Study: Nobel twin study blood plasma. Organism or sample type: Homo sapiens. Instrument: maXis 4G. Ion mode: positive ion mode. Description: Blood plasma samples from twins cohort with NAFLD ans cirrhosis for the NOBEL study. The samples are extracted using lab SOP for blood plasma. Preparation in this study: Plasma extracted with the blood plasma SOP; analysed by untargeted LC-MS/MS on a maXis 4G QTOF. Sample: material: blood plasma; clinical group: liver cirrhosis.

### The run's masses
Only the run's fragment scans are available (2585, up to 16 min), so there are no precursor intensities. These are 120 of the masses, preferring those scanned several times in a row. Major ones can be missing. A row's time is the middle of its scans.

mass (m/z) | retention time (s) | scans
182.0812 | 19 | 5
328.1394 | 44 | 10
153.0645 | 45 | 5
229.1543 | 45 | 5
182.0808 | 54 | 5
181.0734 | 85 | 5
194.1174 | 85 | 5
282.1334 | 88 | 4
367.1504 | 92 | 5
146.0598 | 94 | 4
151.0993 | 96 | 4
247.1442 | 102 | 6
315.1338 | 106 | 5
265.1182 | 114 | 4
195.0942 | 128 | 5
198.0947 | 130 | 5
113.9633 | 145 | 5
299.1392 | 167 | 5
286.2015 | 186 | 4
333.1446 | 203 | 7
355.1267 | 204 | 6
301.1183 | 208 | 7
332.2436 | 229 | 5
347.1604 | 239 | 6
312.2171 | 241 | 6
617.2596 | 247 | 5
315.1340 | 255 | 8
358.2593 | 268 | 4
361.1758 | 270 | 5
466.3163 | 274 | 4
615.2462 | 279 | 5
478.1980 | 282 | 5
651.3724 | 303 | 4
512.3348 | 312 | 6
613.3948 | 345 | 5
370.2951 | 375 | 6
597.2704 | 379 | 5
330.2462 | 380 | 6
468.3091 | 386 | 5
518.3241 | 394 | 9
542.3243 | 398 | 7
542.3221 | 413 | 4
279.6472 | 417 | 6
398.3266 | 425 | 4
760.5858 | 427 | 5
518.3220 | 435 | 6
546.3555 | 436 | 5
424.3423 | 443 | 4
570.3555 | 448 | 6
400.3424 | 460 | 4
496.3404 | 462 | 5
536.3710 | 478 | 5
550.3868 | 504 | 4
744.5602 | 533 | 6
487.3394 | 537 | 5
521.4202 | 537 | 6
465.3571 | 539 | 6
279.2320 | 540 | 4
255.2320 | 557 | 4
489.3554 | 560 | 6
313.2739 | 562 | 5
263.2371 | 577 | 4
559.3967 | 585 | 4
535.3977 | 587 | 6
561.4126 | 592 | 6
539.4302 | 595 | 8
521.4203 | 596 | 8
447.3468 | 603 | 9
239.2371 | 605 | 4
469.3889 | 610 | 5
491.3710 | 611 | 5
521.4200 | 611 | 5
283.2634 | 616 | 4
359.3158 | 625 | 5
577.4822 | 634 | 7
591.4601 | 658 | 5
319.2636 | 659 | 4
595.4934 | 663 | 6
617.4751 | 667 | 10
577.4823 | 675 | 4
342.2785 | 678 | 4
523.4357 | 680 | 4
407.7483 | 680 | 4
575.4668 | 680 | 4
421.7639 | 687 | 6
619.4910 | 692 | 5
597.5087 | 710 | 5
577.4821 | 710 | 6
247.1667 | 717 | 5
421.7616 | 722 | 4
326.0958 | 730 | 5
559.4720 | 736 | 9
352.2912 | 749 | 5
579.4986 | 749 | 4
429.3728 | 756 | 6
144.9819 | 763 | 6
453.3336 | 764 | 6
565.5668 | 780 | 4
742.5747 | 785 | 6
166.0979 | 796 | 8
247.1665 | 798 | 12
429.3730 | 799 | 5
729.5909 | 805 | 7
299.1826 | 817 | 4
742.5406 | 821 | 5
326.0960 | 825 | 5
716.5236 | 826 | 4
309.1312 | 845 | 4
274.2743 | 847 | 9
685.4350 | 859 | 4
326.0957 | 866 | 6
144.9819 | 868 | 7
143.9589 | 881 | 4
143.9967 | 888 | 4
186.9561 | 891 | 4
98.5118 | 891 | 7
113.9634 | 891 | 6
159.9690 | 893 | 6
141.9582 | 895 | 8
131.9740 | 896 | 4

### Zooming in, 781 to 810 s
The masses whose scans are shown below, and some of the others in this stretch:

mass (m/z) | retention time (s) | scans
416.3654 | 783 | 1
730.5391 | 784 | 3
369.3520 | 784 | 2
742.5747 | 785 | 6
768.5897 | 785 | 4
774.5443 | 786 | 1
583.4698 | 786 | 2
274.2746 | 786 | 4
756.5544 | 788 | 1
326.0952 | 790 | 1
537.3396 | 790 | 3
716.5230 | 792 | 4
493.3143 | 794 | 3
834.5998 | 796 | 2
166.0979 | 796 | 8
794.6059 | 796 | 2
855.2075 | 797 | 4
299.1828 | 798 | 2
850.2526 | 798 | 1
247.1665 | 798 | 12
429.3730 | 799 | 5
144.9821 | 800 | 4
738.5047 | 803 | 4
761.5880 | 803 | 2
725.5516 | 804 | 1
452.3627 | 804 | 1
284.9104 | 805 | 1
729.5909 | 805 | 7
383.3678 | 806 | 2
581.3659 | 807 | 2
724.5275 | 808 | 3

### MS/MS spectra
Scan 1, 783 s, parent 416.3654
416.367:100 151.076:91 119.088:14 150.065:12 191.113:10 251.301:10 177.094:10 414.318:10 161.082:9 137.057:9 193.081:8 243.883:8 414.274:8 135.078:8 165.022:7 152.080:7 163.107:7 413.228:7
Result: Fragments with one fitting formula: 163.107 C6H15N2O3+, 161.082 C8H9N4+, 151.076 C9H11O2+. No confident formula. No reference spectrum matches.

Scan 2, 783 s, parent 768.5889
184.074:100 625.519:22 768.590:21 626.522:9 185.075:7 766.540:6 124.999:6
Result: [M+H]+ of PC O-36:4, C44H82NO7P (rule-based lipid annotation).
Assigned peaks:
  m/z 124.999 C2H6O4P+
  m/z 184.074 C5H15NO4P+
  m/z 625.519 C41H69O4+
  m/z 768.590 C44H83NO7P+ (precursor)

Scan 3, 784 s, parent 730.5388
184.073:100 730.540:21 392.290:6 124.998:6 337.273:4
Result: [M+H]+ of PC 32:2, C40H76NO8P (rule-based lipid annotation).
Assigned peaks:
  m/z 184.073 C5H15NO4P+
  m/z 337.273 C21H37O3+
  m/z 730.540 C40H77NO8P+ (precursor)

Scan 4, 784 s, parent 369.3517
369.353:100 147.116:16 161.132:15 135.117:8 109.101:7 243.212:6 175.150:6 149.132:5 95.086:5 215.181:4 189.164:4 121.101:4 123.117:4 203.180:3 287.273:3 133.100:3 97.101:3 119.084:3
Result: Tentatively Cholesterol, CC(C)CCCC(C)C1CCC2C3CC=C4CC(O)CCC4(C)C3CCC12C (C27H46O, [M+H-H2O]+). Class: Steroids and steroid derivatives.
Assigned peaks:
  m/z 95.086 C7H11+
  m/z 97.101 C7H13+
  m/z 109.101 C8H13+
  m/z 121.101 C9H13+
  m/z 123.117 C9H15+
  m/z 133.100 C10H13+
  m/z 135.117 C10H15+
  m/z 147.116 C11H15+
  m/z 149.132 C11H17+
  m/z 161.132 C12H17+
  m/z 189.164 C14H21+
  m/z 203.180 C15H23+
  m/z 287.273 C21H35+ (C6H10 lost)
  m/z 369.353 C27H45+ (precursor)
Candidates for C27H46O [M+H-H2O]+, with the chance of each:
  Cholesterol, CC(C)CCCC(C)C1CCC2C3CC=C4CC(O)CCC4(C)C3CCC12C (61%)
  not listed (39%)

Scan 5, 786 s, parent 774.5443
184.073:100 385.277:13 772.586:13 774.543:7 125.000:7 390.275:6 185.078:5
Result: Tentative composition C45H77NO7P+.
Assigned peaks:
  m/z 125.000 C2H6O4P+
  m/z 184.073 C5H15NO4P+
  m/z 385.277 C28H35N+•
  m/z 774.543 C45H77NO7P+ (precursor)

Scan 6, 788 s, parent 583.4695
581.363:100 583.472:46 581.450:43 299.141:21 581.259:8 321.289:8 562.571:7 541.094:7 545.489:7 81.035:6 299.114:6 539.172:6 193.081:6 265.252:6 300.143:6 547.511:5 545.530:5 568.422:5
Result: Tentative composition C36H64NaO4+. Another ion of the same compound would help confirm this.

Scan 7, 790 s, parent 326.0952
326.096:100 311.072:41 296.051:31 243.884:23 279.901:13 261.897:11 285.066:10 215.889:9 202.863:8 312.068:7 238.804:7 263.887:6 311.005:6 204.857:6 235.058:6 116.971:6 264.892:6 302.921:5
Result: Tentative composition C17H16N3O2S+. A better scan would help confirm this.

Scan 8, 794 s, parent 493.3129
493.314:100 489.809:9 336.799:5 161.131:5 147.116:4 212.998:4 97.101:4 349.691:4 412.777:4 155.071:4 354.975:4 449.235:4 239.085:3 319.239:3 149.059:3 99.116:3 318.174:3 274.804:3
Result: Fragments with one fitting formula: 155.071 C8H11O3+, 97.101 C7H13+. No confident formula. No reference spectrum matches.

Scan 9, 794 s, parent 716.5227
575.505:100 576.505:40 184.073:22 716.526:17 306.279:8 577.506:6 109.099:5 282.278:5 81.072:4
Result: Composition C39H75NO8P+; not identified further.

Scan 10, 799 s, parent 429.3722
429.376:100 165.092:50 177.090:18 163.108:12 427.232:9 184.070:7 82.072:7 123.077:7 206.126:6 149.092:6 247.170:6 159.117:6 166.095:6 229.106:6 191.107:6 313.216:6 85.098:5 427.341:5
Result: Fragments with one fitting formula: 163.108 C6H15N2O3+, 159.117 C12H15+. No confident formula. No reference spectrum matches.

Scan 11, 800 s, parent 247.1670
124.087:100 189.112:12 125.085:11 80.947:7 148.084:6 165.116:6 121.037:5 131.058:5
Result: Tentative composition C12H19N6+. A better scan would help confirm this.
Assigned peaks:
  m/z 124.087 C6H10N3+

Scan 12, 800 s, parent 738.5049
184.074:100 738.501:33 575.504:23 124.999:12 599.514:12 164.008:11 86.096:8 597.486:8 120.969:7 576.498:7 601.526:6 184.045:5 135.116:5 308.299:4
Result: Tentative composition C39H74NNaO8P+. Class: Glycerophospholipids.
Assigned peaks:
  m/z 86.096 C5H12N+
  m/z 120.969 C2H2O4P+
  m/z 135.116 C10H15+
  m/z 164.008 C2H8NNaO4P+
  m/z 575.504 C37H67O4+
  m/z 576.498 C36H66NO4+
  m/z 738.501 C39H74NNaO8P+ (precursor)

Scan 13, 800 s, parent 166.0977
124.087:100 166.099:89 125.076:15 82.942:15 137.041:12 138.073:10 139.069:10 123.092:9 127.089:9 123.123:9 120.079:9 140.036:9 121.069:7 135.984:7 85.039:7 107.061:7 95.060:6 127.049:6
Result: Likely formula C8H11N3O ([M+H]+, ion C8H12N3O+). A better scan would help confirm this.
Assigned peaks:
  m/z 85.039 C3H5N2O+ (C5H7N lost)
  m/z 95.060 C5H7N2+ (C3H5NO lost)
  m/z 107.061 C6H7N2+ (C2H5NO lost)
  m/z 123.092 C7H11N2+ (HNCO lost)
  m/z 124.087 C6H10N3+ (C2H2O lost)
  m/z 166.099 C8H12N3O+ (precursor)

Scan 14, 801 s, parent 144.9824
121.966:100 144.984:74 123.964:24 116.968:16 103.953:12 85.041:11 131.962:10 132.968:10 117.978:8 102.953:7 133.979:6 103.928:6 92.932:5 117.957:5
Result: Likely inorganic or metal-containing ion.

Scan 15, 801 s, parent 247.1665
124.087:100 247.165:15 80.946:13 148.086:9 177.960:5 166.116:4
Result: Tentative composition C12H19N6+. A better scan would help confirm this.
Assigned peaks:
  m/z 124.087 C6H10N3+
  m/z 148.086 C8H10N3+ (C4H9N3 lost)
  m/z 247.165 C12H19N6+ (precursor)

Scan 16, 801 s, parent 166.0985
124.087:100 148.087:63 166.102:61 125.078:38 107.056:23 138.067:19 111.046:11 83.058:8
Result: Neutral losses: H2O to 148.087, C2H4 to 138.067, C2H2O to 124.087. Fragments with one fitting formula: 148.087 C8H10N3+, 124.087 C6H10N3+. No confident formula. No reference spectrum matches.

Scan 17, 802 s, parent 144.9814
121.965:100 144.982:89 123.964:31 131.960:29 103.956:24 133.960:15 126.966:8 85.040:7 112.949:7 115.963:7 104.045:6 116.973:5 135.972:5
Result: Likely inorganic or metal-containing ion.

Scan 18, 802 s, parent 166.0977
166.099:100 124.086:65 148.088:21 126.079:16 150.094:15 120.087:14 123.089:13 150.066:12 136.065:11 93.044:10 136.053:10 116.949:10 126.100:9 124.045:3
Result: Neutral losses: H2O to 148.088, C2H2O to 124.086. Fragments with one fitting formula: 93.044 C5H5N2+. No confident formula. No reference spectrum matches.

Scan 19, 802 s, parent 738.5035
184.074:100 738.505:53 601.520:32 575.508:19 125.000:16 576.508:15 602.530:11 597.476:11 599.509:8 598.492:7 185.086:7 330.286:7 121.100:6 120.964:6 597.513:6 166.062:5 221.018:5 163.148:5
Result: Tentative composition C39H74NNaO8P+.

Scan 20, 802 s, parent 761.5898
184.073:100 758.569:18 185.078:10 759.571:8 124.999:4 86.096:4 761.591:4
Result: A weak lead: PC 34:1, C42H82NO8P, [M+H]+. What was isolated is the M+1 isotope of that ion.

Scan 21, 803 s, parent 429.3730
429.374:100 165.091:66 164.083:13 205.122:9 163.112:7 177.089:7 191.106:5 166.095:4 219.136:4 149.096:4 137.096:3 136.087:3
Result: Likely formula C29H48O2 ([M+H]+, ion C29H49O2+). Class: Prenol lipids.
Assigned peaks:
  m/z 137.096 C9H13O+
  m/z 149.096 C10H13O+
  m/z 163.112 C11H15O+
  m/z 164.083 C10H12O2+•
  m/z 165.091 C10H13O2+
  m/z 191.106 C12H15O2+
  m/z 205.122 C13H17O2+
  m/z 429.374 C29H49O2+ (precursor)

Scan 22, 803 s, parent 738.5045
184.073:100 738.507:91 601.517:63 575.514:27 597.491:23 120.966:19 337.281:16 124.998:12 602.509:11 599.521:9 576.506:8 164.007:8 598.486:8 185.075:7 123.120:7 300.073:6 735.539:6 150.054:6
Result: Tentative composition C39H74NNaO8P+. Class: Glycerophospholipids.
Assigned peaks:
  m/z 575.514 C34H72O4P+
  m/z 601.517 C37H70NaO4+
  m/z 738.507 C39H74NNaO8P+ (precursor)

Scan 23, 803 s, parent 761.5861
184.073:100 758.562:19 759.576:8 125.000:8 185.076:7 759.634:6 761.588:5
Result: A weak lead: PC 34:1, C42H82NO8P, [M+H]+. What was isolated is the M+1 isotope of that ion.

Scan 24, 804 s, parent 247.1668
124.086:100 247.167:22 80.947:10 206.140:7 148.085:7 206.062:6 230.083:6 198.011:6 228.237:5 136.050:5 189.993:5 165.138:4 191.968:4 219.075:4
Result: Tentative composition C12H19N6+. A better scan would help confirm this.
Assigned peaks:
  m/z 124.086 C6H10N3+
  m/z 165.138 C10H17N2+ (C2H2N4 lost)
  m/z 206.140 C10H16N5+ (C2H3N lost)
  m/z 247.167 C12H19N6+ (precursor)

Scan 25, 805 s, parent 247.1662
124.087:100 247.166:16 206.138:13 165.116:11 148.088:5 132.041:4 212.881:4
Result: Tentative composition C12H19N6+. A better scan would help confirm this.
Assigned peaks:
  m/z 124.087 C6H10N3+
  m/z 247.166 C12H19N6+ (precursor)

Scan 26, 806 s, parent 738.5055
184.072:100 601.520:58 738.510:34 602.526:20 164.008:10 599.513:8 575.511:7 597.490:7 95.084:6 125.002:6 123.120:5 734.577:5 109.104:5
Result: Tentative composition C41H73NO8P+.
Assigned peaks:
  m/z 95.084 C7H11+
  m/z 184.072 C5H15NO4P+
  m/z 601.520 C39H69O4+
  m/z 738.510 C41H73NO8P+ (precursor)

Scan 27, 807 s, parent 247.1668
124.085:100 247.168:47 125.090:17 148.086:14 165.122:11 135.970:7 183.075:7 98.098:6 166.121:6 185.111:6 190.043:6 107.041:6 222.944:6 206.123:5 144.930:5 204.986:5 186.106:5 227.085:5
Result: Tentative composition C12H19N6+. A better scan would help confirm this. Some main peaks are unassigned, so the spectrum may be mixed.

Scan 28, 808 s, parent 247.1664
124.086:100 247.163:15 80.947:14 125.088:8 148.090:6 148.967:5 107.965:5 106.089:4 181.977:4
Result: Tentative composition C12H19N6+. A better scan would help confirm this.
Assigned peaks:
  m/z 124.086 C6H10N3+

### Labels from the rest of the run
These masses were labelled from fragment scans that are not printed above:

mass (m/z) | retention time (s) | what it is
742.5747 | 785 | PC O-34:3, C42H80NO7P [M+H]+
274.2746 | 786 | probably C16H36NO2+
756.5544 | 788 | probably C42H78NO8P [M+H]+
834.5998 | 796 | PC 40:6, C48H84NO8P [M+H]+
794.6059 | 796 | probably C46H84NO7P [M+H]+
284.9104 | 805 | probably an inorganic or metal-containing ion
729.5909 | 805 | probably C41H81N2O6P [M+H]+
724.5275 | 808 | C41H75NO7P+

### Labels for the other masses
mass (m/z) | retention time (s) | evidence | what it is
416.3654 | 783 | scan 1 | no label
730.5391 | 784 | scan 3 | PC 32:2, C40H76NO8P [M+H]+
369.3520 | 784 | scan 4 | tentatively Cholesterol, C27H46O [M+H-H2O]+
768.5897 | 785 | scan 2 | PC O-36:4, C44H82NO7P [M+H]+
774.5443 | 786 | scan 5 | tentatively C45H77NO7P+
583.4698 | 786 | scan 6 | tentatively C36H64NaO4+
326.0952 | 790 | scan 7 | tentatively C17H16N3O2S+
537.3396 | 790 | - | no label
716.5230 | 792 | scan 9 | probably C39H75NO8P+
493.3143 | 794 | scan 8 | no label
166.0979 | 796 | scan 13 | probably C8H11N3O [M+H]+
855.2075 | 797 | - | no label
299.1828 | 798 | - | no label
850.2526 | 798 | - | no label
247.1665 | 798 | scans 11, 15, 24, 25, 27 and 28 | tentatively C12H19N6+
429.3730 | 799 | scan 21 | probably C29H48O2 [M+H]+
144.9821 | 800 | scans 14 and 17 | probably an inorganic or metal-containing ion
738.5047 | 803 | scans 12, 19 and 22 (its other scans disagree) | tentatively C39H74NNaO8P+
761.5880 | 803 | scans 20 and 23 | perhaps an isotope peak of C42H83NO8P+
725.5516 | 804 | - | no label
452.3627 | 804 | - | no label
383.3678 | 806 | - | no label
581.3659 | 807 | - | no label